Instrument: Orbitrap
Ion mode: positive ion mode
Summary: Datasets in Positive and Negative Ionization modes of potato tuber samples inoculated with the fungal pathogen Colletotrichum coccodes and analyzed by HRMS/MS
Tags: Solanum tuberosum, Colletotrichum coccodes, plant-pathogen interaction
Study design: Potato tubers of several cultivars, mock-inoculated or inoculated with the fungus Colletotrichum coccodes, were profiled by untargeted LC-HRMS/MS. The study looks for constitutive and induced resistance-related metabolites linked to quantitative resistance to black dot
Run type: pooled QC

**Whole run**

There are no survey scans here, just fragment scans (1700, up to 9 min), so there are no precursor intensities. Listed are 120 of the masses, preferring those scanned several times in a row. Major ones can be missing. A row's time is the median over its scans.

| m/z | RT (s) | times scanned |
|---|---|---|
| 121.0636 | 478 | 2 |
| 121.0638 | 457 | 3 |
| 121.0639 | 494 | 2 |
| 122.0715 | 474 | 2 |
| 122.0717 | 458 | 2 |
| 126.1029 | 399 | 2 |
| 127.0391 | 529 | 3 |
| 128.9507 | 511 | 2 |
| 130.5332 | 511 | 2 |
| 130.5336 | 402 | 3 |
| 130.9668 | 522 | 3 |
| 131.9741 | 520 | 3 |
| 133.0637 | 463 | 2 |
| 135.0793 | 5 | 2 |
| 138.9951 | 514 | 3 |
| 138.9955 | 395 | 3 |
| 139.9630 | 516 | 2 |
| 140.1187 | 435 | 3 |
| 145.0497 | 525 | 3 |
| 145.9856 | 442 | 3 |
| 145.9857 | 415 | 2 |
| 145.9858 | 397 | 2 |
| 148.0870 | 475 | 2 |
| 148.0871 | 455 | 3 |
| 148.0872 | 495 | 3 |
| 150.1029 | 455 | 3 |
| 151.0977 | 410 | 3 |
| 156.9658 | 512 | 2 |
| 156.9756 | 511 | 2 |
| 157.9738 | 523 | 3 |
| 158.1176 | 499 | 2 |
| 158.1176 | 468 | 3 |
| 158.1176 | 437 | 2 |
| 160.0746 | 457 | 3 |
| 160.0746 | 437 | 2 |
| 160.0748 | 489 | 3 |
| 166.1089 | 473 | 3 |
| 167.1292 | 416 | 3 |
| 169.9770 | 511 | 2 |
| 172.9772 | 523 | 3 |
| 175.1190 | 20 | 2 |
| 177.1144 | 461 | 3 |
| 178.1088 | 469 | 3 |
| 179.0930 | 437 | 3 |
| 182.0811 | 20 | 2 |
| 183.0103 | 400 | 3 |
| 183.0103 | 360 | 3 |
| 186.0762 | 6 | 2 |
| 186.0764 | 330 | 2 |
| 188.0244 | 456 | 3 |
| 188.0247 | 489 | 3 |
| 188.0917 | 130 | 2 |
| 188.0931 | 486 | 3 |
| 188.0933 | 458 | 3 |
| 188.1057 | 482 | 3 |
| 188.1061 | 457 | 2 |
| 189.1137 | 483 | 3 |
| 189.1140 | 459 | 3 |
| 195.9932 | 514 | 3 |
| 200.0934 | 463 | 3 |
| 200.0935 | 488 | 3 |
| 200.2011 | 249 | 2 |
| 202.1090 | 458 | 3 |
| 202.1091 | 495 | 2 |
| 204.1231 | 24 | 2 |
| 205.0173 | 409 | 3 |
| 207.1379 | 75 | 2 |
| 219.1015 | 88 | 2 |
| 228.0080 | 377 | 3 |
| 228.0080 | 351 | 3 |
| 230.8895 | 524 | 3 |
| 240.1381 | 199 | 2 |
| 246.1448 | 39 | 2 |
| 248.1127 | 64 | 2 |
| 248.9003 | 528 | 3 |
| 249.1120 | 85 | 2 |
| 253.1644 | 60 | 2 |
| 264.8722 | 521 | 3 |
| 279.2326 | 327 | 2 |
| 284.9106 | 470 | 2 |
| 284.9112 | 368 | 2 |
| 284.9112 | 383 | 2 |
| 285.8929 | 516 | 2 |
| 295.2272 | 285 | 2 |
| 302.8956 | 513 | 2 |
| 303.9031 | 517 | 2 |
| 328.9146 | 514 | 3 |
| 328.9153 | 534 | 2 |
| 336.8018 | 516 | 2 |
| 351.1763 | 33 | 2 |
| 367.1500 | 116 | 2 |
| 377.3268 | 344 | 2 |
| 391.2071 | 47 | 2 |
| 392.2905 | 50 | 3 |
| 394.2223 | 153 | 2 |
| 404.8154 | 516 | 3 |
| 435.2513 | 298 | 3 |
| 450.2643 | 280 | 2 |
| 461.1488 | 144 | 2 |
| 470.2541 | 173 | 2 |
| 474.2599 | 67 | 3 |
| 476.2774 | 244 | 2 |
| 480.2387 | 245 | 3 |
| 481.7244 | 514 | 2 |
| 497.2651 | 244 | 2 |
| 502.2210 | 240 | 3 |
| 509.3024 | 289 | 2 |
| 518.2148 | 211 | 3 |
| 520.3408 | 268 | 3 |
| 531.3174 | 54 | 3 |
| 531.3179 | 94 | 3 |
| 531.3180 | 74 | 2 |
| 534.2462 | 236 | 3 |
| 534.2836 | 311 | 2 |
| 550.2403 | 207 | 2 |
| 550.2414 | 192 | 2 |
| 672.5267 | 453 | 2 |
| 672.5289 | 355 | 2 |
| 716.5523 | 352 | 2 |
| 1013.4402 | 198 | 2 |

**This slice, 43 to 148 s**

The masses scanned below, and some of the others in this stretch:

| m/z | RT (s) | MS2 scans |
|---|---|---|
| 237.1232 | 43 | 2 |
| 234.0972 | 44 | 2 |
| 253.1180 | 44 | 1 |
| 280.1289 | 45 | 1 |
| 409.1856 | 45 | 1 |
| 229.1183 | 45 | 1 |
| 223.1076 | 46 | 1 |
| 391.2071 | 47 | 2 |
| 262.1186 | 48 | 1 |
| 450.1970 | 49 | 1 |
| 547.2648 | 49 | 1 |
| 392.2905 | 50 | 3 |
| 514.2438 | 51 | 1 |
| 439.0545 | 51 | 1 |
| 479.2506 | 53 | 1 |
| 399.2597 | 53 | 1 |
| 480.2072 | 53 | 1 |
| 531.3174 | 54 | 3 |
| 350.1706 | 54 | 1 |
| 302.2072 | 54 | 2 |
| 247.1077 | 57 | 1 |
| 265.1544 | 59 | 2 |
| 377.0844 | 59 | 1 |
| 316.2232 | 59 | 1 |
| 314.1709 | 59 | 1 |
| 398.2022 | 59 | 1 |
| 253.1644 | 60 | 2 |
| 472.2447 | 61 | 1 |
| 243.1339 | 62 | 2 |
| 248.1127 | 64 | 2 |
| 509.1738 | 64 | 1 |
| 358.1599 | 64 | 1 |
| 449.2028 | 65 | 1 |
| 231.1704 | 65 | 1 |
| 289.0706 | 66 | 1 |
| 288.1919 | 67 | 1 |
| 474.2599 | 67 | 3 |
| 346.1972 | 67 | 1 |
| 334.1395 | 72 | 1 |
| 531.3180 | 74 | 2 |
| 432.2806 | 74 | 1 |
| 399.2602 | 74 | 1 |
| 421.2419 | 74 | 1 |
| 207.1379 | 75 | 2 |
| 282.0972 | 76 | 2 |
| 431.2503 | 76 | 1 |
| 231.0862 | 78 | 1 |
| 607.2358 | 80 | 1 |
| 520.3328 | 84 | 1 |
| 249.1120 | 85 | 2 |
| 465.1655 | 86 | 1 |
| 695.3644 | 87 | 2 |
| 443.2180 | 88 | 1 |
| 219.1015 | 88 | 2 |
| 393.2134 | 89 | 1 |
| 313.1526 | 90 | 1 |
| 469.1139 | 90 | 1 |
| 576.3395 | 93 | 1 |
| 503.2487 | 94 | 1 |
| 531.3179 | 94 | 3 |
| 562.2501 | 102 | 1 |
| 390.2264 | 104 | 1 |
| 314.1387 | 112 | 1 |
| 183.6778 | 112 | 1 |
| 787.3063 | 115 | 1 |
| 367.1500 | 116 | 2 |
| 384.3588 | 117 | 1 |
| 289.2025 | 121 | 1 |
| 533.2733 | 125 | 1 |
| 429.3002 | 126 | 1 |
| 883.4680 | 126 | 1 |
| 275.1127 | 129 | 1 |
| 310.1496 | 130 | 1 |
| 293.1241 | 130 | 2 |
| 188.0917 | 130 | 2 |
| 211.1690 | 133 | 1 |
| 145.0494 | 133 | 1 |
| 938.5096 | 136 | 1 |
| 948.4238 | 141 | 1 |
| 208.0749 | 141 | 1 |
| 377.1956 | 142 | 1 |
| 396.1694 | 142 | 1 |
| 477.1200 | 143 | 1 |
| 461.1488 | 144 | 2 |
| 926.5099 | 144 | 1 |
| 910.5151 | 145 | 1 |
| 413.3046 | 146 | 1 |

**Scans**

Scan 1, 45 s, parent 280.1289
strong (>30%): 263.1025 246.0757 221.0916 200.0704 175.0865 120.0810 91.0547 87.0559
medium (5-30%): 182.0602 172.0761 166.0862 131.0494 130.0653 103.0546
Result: asparaginyl-phenylalanine, C13H17N3O4, [M+H]+, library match (level 2). SMILES NC(=O)CC(N)C(=O)NC(Cc1ccccc1)C(=O)O.
Peaks:
  m/z 87.0559 C3H7N2O+
  m/z 91.0547 C7H7+ benzyl/tropylium
  m/z 103.0546 C8H7+
  m/z 120.0810 C8H10N+ phenylalanine immonium
  m/z 130.0653 C9H8N+
  m/z 131.0494 C9H7O+
  m/z 166.0862 C9H12NO2+ from *NC(Cc1ccccc1)C(=O)O
  m/z 172.0761 C11H10NO+
  m/z 175.0865 C10H11N2O+
  m/z 182.0602 C12H8NO+
  m/z 200.0704 C12H10NO2+
  m/z 221.0916 C11H13N2O3+ from *C(N)C(=O)NC(Cc1ccccc1)C(=O)O
  m/z 263.1025 C13H15N2O4+ (loss of NH3)

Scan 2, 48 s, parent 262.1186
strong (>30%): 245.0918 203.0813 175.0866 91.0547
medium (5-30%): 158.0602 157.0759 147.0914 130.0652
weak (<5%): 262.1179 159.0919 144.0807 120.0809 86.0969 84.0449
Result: Comes out with scan 1, and the two masses fit one molecule, C13H17N3O4, as [M+H]+ there and [M+H-H2O]+ here. That would make the ion C13H16N3O3+.
Peaks:
  m/z 130.0652 C9H8N+
  m/z 144.0807 C10H10N+
  m/z 159.0919 C10H11N2+
  m/z 175.0866 C10H11N2O+ (loss of C3H5NO2)
  m/z 203.0813 C11H11N2O2+ (loss of C2H5NO)
  m/z 245.0918 C13H13N2O3+ (loss of NH3)
  m/z 262.1179 C13H16N3O3+ (precursor)

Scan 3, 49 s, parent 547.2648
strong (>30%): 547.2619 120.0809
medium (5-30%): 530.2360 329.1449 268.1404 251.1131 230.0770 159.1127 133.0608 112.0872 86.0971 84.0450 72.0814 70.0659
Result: Likely formula C24H34N8O7 ([M+H]+, ion C24H35N8O7+).
Ranked candidates for C24H34N8O7 [M+H]+:
  N=C(N)NCCCC(NC(=O)C1CCC(=O)N1)C(=O)NC(Cc1ccccc1)C(=O)NC(CC(N)=O)C(=O)O (in silico) (0.22)
  not listed (0.78)
Peaks:
  m/z 70.0659 C4H8N+
  m/z 72.0814 C4H10N+
  m/z 84.0450 C4H6NO+
  m/z 86.0971 C5H12N+
  m/z 112.0872 C5H10N3+
  m/z 120.0809 C8H10N+
  m/z 133.0608 C4H9N2O3+
  m/z 159.1127 C7H15N2O2+
  m/z 230.0770 C8H12N3O5+
  m/z 251.1131 C10H19O7+
  m/z 329.1449 C13H21N4O6+
  m/z 530.2360 C24H32N7O7+ (loss of NH3)
  m/z 547.2619 C24H35N8O7+ (precursor)

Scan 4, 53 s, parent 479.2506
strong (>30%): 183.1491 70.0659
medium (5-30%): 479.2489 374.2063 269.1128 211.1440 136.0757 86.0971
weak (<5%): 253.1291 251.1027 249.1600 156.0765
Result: Likely formula C23H34N4O7 ([M+H]+, ion C23H35N4O7+). Likely class: Polypeptides.
Ranked candidates for C23H34N4O7 [M+H]+:
  CCC(C)C(NC(=O)C1CCCN1)C(=O)NC(Cc1ccc(O)cc1)C(=O)NC(CO)C(=O)O (in silico) (0.13)
  CC(C)CC(NC(=O)C1CCCN1)C(=O)NC(Cc1ccc(O)cc1)C(=O)NC(CO)C(=O)O (in silico) (0.09)
  not listed (0.78)
Peaks:
  m/z 70.0659 C4H8N+
  m/z 86.0971 C5H12N+
  m/z 136.0757 C8H10NO+
  m/z 183.1491 C10H19N2O+
  m/z 211.1440 C11H19N2O2+
  m/z 269.1128 C12H17N2O5+
  m/z 374.2063 C20H28N3O4+
  m/z 479.2489 C23H35N4O7+ (precursor)

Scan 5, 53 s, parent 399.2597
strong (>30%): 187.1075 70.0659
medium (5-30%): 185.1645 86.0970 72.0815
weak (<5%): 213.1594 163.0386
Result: Likely formula C19H34N4O5 ([M+H]+, ion C19H35N4O5+). Likely class: Polypeptides.
Ranked candidates for C19H34N4O5 [M+H]+:
  CC(C)CC(N)C(=O)NC(C(=O)N1CCCC1C(=O)NC(C)C(=O)O)C(C)C (in silico) (0.06)
  CCC(C)C(N)C(=O)NC(C(=O)N1CCCC1C(=O)NC(C)C(=O)O)C(C)C (in silico) (0.04)
  CCC(C)C(NC(=O)C(N)C(C)C)C(=O)N1CCCC1C(=O)NC(C)C(=O)O (in silico) (0.04)
  not listed (0.86)
Peaks:
  m/z 70.0659 C4H8N+
  m/z 72.0815 C4H10N+
  m/z 86.0970 C5H12N+
  m/z 185.1645 C10H21N2O+
  m/z 187.1075 C8H15N2O3+

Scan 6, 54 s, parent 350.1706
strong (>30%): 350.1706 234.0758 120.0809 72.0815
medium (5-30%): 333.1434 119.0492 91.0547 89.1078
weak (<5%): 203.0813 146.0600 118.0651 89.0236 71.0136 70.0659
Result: The ion is C17H24N3O5+. Likely class: Carboxylic acids and derivatives.
Peaks:
  m/z 70.0659 C4H8N+
  m/z 71.0136 C3H3O2+
  m/z 72.0815 C4H10N+
  m/z 89.0236 C3H5O3+
  m/z 89.1078 C4H13N2+
  m/z 91.0547 C7H7+
  m/z 119.0492 C8H7O+
  m/z 120.0809 C8H10N+
  m/z 146.0600 C9H8NO+
  m/z 203.0813 C11H11N2O2+
  m/z 234.0758 C12H12NO4+
  m/z 350.1706 C17H24N3O5+ (precursor)

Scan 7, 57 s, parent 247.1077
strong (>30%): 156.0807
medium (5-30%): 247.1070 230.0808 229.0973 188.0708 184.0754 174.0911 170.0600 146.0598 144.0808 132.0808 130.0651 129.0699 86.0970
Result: Likely formula C13H14N2O3 ([M+H]+, ion C13H15N2O3+).
Ranked candidates for C13H14N2O3 [M+H]+:
  O=C(O)C1Cc2c([nH]c3ccccc23)C(CO)N1 (0.43)
  2-amino-5-(1H-indol-3-yl)-4-oxopentanoic acid, NC(CC(=O)Cc1c[nH]c2ccccc12)C(=O)O (0.04)
  not listed (0.53)
Peaks:
  m/z 129.0699 C10H9+
  m/z 130.0651 C9H8N+
  m/z 132.0808 C9H10N+
  m/z 144.0808 C10H10N+
  m/z 146.0598 C9H8NO+
  m/z 156.0807 C11H10N+ (loss of C2H5NO3)
  m/z 170.0600 C11H8NO+ (loss of C2H7NO2)
  m/z 174.0911 C11H12NO+ (loss of C2H3NO2)
  m/z 184.0754 C12H10NO+ (loss of CH5NO2)
  m/z 188.0708 C11H10NO2+ (loss of C2H5NO)
  m/z 229.0973 C13H13N2O2+ (loss of H2O)
  m/z 230.0808 C13H12NO3+ (loss of NH3)
  m/z 247.1070 C13H15N2O3+ (precursor)

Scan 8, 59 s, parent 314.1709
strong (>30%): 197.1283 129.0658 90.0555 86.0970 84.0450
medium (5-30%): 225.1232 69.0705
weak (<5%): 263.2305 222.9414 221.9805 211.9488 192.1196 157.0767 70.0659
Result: The ion is C14H24N3O5+.
Peaks:
  m/z 69.0705 C5H9+
  m/z 84.0450 C4H6NO+
  m/z 86.0970 C5H12N+
  m/z 90.0555 C3H8NO2+
  m/z 129.0658 C5H9N2O2+
  m/z 197.1283 C10H17N2O2+
  m/z 225.1232 C11H17N2O3+ (loss of C3H7NO2)

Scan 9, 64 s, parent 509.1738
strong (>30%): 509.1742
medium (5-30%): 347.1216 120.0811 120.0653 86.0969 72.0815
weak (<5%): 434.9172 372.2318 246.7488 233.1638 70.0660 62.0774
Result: The ion is C21H30N2NaO11+. This ion alone may not settle the call.
Peaks:
  m/z 70.0660 C4H8N+
  m/z 72.0815 C4H10N+
  m/z 86.0969 C5H12N+
  m/z 120.0653 C4H10NO3+
  m/z 120.0811 C8H10N+
  m/z 347.1216 C15H20N2NaO6+
  m/z 509.1742 C21H30N2NaO11+ (precursor)

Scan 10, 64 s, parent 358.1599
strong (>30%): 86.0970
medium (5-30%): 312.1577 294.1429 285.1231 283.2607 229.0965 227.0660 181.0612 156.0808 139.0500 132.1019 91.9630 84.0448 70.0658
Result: Likely formula C15H23N3O7 ([M+H]+, ion C15H24N3O7+).
Peaks:
  m/z 70.0658 C4H8N+
  m/z 84.0448 C4H6NO+
  m/z 86.0970 C5H12N+
  m/z 132.1019 C6H14NO2+
  m/z 139.0500 C6H7N2O2+
  m/z 156.0808 C11H10N+
  m/z 181.0612 C8H9N2O3+
  m/z 227.0660 C9H11N2O5+
  m/z 229.0965 C13H13N2O2+

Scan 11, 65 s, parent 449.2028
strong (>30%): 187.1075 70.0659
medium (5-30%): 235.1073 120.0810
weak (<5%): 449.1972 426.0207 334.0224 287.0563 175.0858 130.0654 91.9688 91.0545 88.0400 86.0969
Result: Likely formula C21H28N4O7 ([M+H]+, ion C21H29N4O7+).
Ranked candidates for C21H28N4O7 [M+H]+:
  CC(NC(=O)C1CCCN1C(=O)C(Cc1ccccc1)NC(=O)C(N)CC(=O)O)C(=O)O (in silico) (0.23)
  not listed (0.77)
Peaks:
  m/z 70.0659 C4H8N+
  m/z 86.0969 C5H12N+
  m/z 91.0545 C7H7+
  m/z 120.0810 C8H10N+
  m/z 130.0654 C9H8N+
  m/z 175.0858 C10H11N2O+
  m/z 187.1075 C8H15N2O3+
  m/z 235.1073 C12H15N2O3+
  m/z 287.0563 C15H11O6+

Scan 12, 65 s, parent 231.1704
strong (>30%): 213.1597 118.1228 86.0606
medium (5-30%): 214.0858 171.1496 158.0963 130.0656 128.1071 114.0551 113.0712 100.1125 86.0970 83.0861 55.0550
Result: Likely formula C11H22N2O3 ([M+H]+, ion C11H23N2O3+). Likely class: Carboxylic acids and derivatives.
Ranked candidates for C11H22N2O3 [M+H]+:
  2-acetamido-N-(1-hydroxy-4-methylpentan-2-yl)propanamide, CC(=O)NC(C)C(=O)NC(CO)CC(C)C (0.06)
  2-acetamido-N-(1-hydroxy-4-methylpentan-3-yl)propanamide, CC(=O)NC(C)C(=O)NC(CCO)C(C)C (0.05)
  not listed (0.89)
Peaks:
  m/z 55.0550 C4H7+
  m/z 83.0861 C6H11+
  m/z 86.0606 C4H8NO+
  m/z 86.0970 C5H12N+
  m/z 100.1125 C6H14N+
  m/z 113.0712 C5H9N2O+
  m/z 114.0551 C5H8NO2+
  m/z 118.1228 C6H16NO+
  m/z 128.1071 C7H14NO+
  m/z 171.1496 C9H19N2O+ (loss of C2H4O2)
  m/z 213.1597 C11H21N2O2+ (loss of H2O)

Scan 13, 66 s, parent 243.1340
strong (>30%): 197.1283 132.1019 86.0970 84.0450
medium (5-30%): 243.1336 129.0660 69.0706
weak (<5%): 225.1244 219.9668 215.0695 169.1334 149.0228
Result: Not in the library, but it fragments like Pyroglutamylvaline (CC(C)C(NC(=O)C1CCC(=O)N1)C(=O)O) offset by +14.0157 = +CH2. Likely C11H18N2O4, observed as [M+H]+. Likely change: one more CH2 (methylated form or homolog). The link is tentative.
Peaks:
  m/z 69.0706 C5H9+
  m/z 84.0450 C4H6NO+
  m/z 86.0970 C5H12N+
  m/z 129.0660 C5H9N2O2+
  m/z 132.1019 C6H14NO2+
  m/z 169.1334 C9H17N2O+ (loss of C2H2O3)
  m/z 197.1283 C10H17N2O2+ (loss of CH2O2)
  m/z 225.1244 C11H17N2O3+ (loss of H2O)
  m/z 243.1336 C11H19N2O4+ (precursor)

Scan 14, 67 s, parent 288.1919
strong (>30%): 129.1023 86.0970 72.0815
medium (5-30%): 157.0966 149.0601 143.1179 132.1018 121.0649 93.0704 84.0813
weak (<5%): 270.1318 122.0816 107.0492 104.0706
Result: Likely formula C13H25N3O4 ([M+H]+, ion C13H26N3O4+). Likely class: Carboxylic acids and derivatives.
Ranked candidates for C13H25N3O4 [M+H]+:
  Gly-Val-Leu, CC(C)CC(NC(=O)C(NC(=O)CN)C(C)C)C(=O)O (0.32)
  Gly-Val-Ile, CCC(C)C(NC(=O)C(NC(=O)CN)C(C)C)C(=O)O (0.07)
  not listed (0.61)
Peaks:
  m/z 72.0815 C4H10N+
  m/z 84.0813 C5H10N+
  m/z 86.0970 C5H12N+
  m/z 93.0704 C7H9+
  m/z 121.0649 C8H9O+
  m/z 122.0816 C4H12NO3+
  m/z 129.1023 C6H13N2O+
  m/z 132.1018 C6H14NO2+
  m/z 143.1179 C7H15N2O+
  m/z 149.0601 C9H9O2+
  m/z 157.0966 C7H13N2O2+

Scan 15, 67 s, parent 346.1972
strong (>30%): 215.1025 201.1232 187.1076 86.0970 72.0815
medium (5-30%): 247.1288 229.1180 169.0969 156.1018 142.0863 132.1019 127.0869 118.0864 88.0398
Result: Likely formula C15H27N3O6 ([M+H]+, ion C15H28N3O6+).
Ranked candidates for C15H27N3O6 [M+H]+:
  Val-Asp-Ile, CCC(C)C(NC(=O)C(CC(=O)O)NC(=O)C(N)C(C)C)C(=O)O (0.09)
  Val-Asp-Leu, CC(C)CC(NC(=O)C(CC(=O)O)NC(=O)C(N)C(C)C)C(=O)O (0.07)
  not listed (0.84)
Peaks:
  m/z 72.0815 C4H10N+
  m/z 86.0970 C5H12N+
  m/z 88.0398 C3H6NO2+
  m/z 118.0864 C5H12NO2+
  m/z 127.0869 C6H11N2O+
  m/z 132.1019 C6H14NO2+
  m/z 142.0863 C7H12NO2+
  m/z 156.1018 C8H14NO2+
  m/z 169.0969 C8H13N2O2+
  m/z 187.1076 C8H15N2O3+
  m/z 201.1232 C9H17N2O3+
  m/z 215.1025 C9H15N2O4+
  m/z 229.1180 C10H17N2O4+
  m/z 247.1288 C10H19N2O5+ (loss of C5H9NO)

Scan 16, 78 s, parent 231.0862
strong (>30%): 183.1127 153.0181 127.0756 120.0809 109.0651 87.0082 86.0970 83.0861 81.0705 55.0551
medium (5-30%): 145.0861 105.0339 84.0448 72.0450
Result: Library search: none. No formula scored well. Precursor loses C3H2O3 to 145.0861, C6H8O6 to 55.0551. Small ions: 145.0861 C7H13O3+, 127.0756 C7H11O2+, 120.0809 C8H10N+, 109.0651 C7H9O+, 87.0082 C3H3O3+, 84.0448 C4H6NO+, 83.0861 C6H11+, 81.0705 C6H9+, 72.0450 C3H6NO+.

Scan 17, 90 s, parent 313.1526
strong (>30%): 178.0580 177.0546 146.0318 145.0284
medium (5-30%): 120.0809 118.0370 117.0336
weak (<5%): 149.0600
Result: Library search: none. Formula candidates: C11H26N2O6P+, score 0.42. Small ions: 120.0809 C8H10N+.

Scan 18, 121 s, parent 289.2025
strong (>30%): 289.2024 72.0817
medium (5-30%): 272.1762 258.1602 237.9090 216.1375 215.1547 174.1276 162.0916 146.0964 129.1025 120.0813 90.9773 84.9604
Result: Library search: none. No formula scored well. Precursor loses NH3 to 272.1762, CH5N to 258.1602. Small ions: 174.1276 C12H16N+, 146.0964 C10H12N+, 129.1025 C6H13N2O+, 120.0813 C8H10N+.

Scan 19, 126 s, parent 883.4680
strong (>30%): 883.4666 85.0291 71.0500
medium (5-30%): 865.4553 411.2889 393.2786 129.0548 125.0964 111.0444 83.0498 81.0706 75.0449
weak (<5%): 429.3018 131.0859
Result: Best ion formula, uncertain: C45H71O17+. This ion alone may not settle the call.
Peaks:
  m/z 71.0500 C4H7O+
  m/z 75.0449 C3H7O2+
  m/z 81.0706 C6H9+
  m/z 83.0498 C5H7O+
  m/z 85.0291 C4H5O2+
  m/z 111.0444 C6H7O2+
  m/z 125.0964 C8H13O+
  m/z 129.0548 C6H9O3+
  m/z 131.0859 C10H11+
  m/z 393.2786 C27H37O2+
  m/z 411.2889 C27H39O3+
  m/z 429.3018 C27H41O4+
  m/z 865.4553 C45H69O16+ (loss of H2O)
  m/z 883.4666 C45H71O17+ (precursor)

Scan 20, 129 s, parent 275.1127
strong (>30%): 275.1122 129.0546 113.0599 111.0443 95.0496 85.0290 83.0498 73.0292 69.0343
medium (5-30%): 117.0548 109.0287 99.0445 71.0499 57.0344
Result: Best ion formula, uncertain: C12H19O7+.
Peaks:
  m/z 57.0344 C3H5O+
  m/z 69.0343 C4H5O+
  m/z 71.0499 C4H7O+
  m/z 73.0292 C3H5O2+
  m/z 83.0498 C5H7O+
  m/z 85.0290 C4H5O2+
  m/z 95.0496 C6H7O+
  m/z 99.0445 C5H7O2+
  m/z 109.0287 C6H5O2+
  m/z 111.0443 C6H7O2+
  m/z 113.0599 C6H9O2+
  m/z 117.0548 C5H9O3+
  m/z 129.0546 C6H9O3+
  m/z 275.1122 C12H19O7+ (precursor)

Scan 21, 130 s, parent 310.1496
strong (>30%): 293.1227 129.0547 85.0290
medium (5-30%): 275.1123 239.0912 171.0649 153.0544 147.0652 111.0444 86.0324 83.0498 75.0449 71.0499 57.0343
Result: Best ion formula, uncertain: C12H24NO8+. This ion alone may not settle the call.
Peaks:
  m/z 57.0343 C3H5O+
  m/z 71.0499 C4H7O+
  m/z 75.0449 C3H7O2+
  m/z 83.0498 C5H7O+
  m/z 85.0290 C4H5O2+
  m/z 111.0444 C6H7O2+
  m/z 129.0547 C6H9O3+
  m/z 147.0652 C6H11O4+
  m/z 153.0544 C8H9O3+
  m/z 239.0912 C12H15O5+
  m/z 275.1123 C12H19O7+ (loss of H2O + NH3)
  m/z 293.1227 C12H21O8+ (loss of NH3)

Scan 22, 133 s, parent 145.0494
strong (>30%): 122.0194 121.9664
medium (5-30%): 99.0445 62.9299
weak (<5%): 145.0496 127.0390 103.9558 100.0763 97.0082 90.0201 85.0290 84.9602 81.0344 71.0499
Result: The ion is C6H9O4+. May be an in-source fragment. Some main peaks are unassigned, so the spectrum may be mixed.

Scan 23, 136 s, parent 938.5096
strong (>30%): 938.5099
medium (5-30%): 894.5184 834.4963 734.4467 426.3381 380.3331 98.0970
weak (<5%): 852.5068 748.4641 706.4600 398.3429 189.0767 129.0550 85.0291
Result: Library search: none. No formula scored well. Precursor loses CO2 to 894.5184. Small ions: 129.0550 C6H9O3+, 98.0970 C6H12N+, 85.0291 C4H5O2+.

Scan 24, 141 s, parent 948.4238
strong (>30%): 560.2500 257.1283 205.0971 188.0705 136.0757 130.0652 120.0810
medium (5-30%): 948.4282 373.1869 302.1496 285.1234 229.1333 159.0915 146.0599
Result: Likely formula C49H57N9O11 ([M+H]+, ion C49H58N9O11+). Likely class: Carboxylic acids and derivatives.
Peaks:
  m/z 120.0810 C8H10N+
  m/z 130.0652 C9H8N+
  m/z 136.0757 C8H10NO+
  m/z 146.0599 C9H8NO+
  m/z 159.0915 C10H11N2+
  m/z 188.0705 C11H10NO2+
  m/z 205.0971 C11H13N2O2+
  m/z 229.1333 C14H17N2O+
  m/z 257.1283 C15H17N2O2+
  m/z 285.1234 C16H17N2O3+
  m/z 302.1496 C16H20N3O3+
  m/z 948.4282 C49H58N9O11+ (precursor)

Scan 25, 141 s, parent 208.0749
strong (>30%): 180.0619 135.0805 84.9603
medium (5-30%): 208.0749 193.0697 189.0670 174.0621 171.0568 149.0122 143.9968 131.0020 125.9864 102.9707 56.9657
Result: Probably not a sample metabolite as such: calcium adduct ion, CaC8H17O2Na+.

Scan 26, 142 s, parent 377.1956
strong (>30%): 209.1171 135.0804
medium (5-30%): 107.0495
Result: Likely Bisphenol A bis(2,3-dihydroxypropyl) ether, CC(C)(c1ccc(OCC(O)CO)cc1)c1ccc(OCC(O)CO)cc1 (C21H28O6, [M+H]+). Likely class: Benzene and substituted derivatives.
Ranked candidates for C21H28O6 [M+H]+:
  Bisphenol A bis(2,3-dihydroxypropyl) ether, CC(C)(c1ccc(OCC(O)CO)cc1)c1ccc(OCC(O)CO)cc1 (0.85)
  not listed (0.15)
Peaks:
  m/z 107.0495 C7H7O+
  m/z 135.0804 C9H11O+
  m/z 209.1171 C12H17O3+ from *C(C)(C)c1ccc(OCC(O)CO)cc1

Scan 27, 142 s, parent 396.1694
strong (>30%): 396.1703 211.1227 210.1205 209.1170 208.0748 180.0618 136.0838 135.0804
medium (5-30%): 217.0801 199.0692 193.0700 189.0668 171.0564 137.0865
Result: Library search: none. No formula scored well. Small ions: 135.0804 C9H11O+.

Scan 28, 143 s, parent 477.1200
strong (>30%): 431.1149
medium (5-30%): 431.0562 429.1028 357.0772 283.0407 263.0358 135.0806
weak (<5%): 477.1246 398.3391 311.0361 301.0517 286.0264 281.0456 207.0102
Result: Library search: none. No formula scored well. Precursor loses CH2O2 to 431.1149. Small ions: 135.0806 C9H11O+.

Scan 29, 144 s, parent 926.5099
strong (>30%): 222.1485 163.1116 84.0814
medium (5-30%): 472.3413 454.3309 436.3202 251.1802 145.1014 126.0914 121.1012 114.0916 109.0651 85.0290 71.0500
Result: Likely formula C47H75NO17 ([M+H]+, ion C47H76NO17+). Likely class: Steroids and steroid derivatives.
Peaks:
  m/z 71.0500 C4H7O+
  m/z 84.0814 C5H10N+
  m/z 85.0290 C4H5O2+
  m/z 109.0651 C7H9O+
  m/z 114.0916 C6H12NO+
  m/z 121.1012 C9H13+
  m/z 126.0914 C7H12NO+
  m/z 145.1014 C11H13+
  m/z 163.1116 C11H15O+
  m/z 222.1485 C13H20NO2+
  m/z 251.1802 C19H23+
  m/z 436.3202 C29H42NO2+
  m/z 454.3309 C29H44NO3+
  m/z 472.3413 C29H46NO4+

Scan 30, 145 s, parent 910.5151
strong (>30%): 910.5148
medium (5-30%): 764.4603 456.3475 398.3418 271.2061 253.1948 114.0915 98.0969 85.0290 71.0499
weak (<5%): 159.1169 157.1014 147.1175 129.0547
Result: Likely formula C47H75NO16 ([M+H]+, ion C47H76NO16+). Likely class: Steroids and steroid derivatives.
Ranked candidates for C47H75NO16 [M+H]+:
  CC(=O)OC1CC(C)CN2C3CC4C5CC=C6CC(OC7OC(CO)C(OC8OC(C)C(O)C(O)C8O)C(O)C7OC7OC(C)C(O)C(O)C7O)CCC6(C)C5CCC4(C)C3C(C)C12 (0.25)
  CC(=O)N1CC(C)CCC12OC1CC3C4CC=C5CC(OC6OC(CO)C(OC7OC(C)C(O)C(O)C7O)C(O)C6OC6OC(C)C(O)C(O)C6O)CCC5(C)C4CCC3(C)C1C2C (in silico) (0.11)
  not listed (0.64)
Peaks:
  m/z 71.0499 C4H7O+
  m/z 85.0290 C4H5O2+
  m/z 98.0969 C6H12N+
  m/z 114.0915 C6H12NO+
  m/z 129.0547 C6H9O3+
  m/z 147.1175 C11H15+
  m/z 157.1014 C12H13+
  m/z 159.1169 C12H15+
  m/z 253.1948 C19H25+
  m/z 271.2061 C19H27O+
  m/z 398.3418 C27H44NO+
  m/z 456.3475 C29H46NO3+
  m/z 764.4603 C41H66NO12+
  m/z 910.5148 C47H76NO16+ (precursor)

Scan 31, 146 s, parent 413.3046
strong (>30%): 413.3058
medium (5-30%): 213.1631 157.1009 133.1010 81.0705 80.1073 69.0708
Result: Best ion formula, uncertain: C27H41O3+.
Ranked candidates for C27H40O3 [M+H]+:
  CC1CCC2(OC1)OC1C=C3C4CC=C5CC(O)CCC5(C)C4CCC3(C)C1C2C (0.06)
  CC1COC23OC4CC5C6CCC7CC(=O)CCC7(C)C6CCC5(C)C4C2(C)C3C1 (0.04)
  CC(CO)CC1=C2CC3C4CC=C5CC(O)CCC5(C)C4CCC3(C)C2C(C)C1=O (0.03)
  not listed (0.87)
Peaks:
  m/z 69.0708 C5H9+
  m/z 81.0705 C6H9+
  m/z 133.1010 C10H13+
  m/z 157.1009 C12H13+
  m/z 213.1631 C16H21+
  m/z 413.3058 C27H41O3+ (precursor)

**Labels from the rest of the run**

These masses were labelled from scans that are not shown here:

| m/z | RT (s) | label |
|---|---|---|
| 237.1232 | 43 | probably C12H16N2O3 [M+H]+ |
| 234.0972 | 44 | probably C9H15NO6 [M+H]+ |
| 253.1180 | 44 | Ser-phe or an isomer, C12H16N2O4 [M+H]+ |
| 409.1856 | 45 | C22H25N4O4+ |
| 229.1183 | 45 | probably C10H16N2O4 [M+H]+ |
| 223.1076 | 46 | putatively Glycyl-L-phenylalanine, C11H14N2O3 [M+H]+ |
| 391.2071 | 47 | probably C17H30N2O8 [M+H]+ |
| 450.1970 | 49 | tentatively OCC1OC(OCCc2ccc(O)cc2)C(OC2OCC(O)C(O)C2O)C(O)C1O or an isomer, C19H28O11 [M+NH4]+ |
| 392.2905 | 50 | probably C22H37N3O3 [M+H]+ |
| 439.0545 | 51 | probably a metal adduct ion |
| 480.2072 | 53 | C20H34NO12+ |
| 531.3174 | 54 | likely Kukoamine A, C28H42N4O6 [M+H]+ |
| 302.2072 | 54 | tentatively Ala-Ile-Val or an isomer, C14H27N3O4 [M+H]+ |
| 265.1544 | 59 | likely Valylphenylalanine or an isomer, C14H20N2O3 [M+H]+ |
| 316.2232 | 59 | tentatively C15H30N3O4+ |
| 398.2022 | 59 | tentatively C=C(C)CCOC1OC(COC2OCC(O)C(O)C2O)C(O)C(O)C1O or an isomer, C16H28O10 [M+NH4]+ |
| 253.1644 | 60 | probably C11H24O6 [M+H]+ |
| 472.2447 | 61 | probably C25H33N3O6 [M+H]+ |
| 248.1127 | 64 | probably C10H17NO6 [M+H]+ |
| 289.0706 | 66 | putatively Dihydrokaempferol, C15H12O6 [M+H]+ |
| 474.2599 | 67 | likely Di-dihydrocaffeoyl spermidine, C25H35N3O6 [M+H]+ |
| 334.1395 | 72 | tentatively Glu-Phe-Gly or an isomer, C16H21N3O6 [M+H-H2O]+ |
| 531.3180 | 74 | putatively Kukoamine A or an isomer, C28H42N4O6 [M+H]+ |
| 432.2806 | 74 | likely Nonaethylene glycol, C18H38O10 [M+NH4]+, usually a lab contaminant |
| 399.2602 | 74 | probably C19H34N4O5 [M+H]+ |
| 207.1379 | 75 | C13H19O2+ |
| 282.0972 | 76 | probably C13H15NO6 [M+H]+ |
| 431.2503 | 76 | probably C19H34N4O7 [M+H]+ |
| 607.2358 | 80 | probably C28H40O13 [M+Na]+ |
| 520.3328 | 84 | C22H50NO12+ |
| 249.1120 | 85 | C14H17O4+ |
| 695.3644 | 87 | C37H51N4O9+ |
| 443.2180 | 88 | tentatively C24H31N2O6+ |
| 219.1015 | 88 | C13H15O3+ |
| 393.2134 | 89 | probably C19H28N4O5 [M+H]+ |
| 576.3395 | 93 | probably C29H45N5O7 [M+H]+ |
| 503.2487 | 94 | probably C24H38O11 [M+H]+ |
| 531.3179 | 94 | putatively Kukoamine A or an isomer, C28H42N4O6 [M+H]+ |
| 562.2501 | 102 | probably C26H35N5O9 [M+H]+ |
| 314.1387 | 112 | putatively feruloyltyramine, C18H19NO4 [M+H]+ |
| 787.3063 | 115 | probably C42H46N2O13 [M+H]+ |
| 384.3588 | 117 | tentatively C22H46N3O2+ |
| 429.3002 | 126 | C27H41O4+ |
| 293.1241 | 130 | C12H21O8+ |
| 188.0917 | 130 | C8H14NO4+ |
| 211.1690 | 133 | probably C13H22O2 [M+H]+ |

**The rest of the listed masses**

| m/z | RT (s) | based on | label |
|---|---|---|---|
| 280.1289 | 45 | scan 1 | putatively asparaginyl-phenylalanine, C13H17N3O4 [M+H]+ |
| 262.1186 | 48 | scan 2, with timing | probably [M+H-H2O]+ of the molecule that gives 280.1289 (putatively asparaginyl-phenylalanine) |
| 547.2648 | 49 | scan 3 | probably C24H34N8O7 [M+H]+ |
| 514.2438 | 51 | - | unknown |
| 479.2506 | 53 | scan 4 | probably C23H34N4O7 [M+H]+ |
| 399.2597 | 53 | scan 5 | probably C19H34N4O5 [M+H]+ |
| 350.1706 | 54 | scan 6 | C17H24N3O5+ |
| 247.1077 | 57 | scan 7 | probably C13H14N2O3 [M+H]+ |
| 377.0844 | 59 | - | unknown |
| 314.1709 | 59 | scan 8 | C14H24N3O5+ |
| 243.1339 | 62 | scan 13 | probably C11H18N2O4 [M+H]+ |
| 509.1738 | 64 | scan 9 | probably C21H30N2NaO11+ |
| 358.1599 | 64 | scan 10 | probably C15H23N3O7 [M+H]+ |
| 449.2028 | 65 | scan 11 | probably C21H28N4O7 [M+H]+ |
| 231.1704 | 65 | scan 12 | probably C11H22N2O3 [M+H]+ |
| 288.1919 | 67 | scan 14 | probably C13H25N3O4 [M+H]+ |
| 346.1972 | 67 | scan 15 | probably C15H27N3O6 [M+H]+ |
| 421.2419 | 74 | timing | probably [M+Na]+ of the molecule that gives 399.2602 (C19H34N4O5) |
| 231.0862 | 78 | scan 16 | unknown |
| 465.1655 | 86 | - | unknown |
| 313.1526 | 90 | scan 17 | unknown |
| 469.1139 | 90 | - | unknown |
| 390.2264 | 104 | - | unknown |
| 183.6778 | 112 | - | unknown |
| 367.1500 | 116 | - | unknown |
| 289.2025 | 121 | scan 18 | unknown |
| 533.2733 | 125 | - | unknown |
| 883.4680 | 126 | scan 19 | tentatively C45H71O17+ |
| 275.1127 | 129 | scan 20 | tentatively C12H19O7+ |
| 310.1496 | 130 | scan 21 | tentatively C12H24NO8+ |
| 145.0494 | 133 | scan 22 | probably C6H9O4+ (the spectrum may be mixed) |
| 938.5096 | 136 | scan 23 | unknown |
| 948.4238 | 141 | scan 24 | probably C49H57N9O11 [M+H]+ |
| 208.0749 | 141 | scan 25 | probably a calcium adduct ion |
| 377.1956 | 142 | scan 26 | likely Bisphenol A bis(2,3-dihydroxypropyl) ether, C21H28O6 [M+H]+, usually a lab contaminant |
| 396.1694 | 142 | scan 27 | unknown |
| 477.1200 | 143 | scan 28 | unknown |
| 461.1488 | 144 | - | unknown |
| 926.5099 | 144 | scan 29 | probably C47H75NO17 [M+H]+ |
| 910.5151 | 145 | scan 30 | probably C47H75NO16 [M+H]+ |
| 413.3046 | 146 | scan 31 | tentatively C27H41O3+ |

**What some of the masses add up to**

- At 45 s, 2 masses probably come from one molecule, putatively asparaginyl-phenylalanine (C13H17N3O4): 280.1289 [M+H]+ and 262.1186 [M+H-H2O]+.
- At 74 s, 2 masses probably come from one molecule, C19H34N4O5: 399.2602 [M+H]+ and 421.2419 [M+Na]+.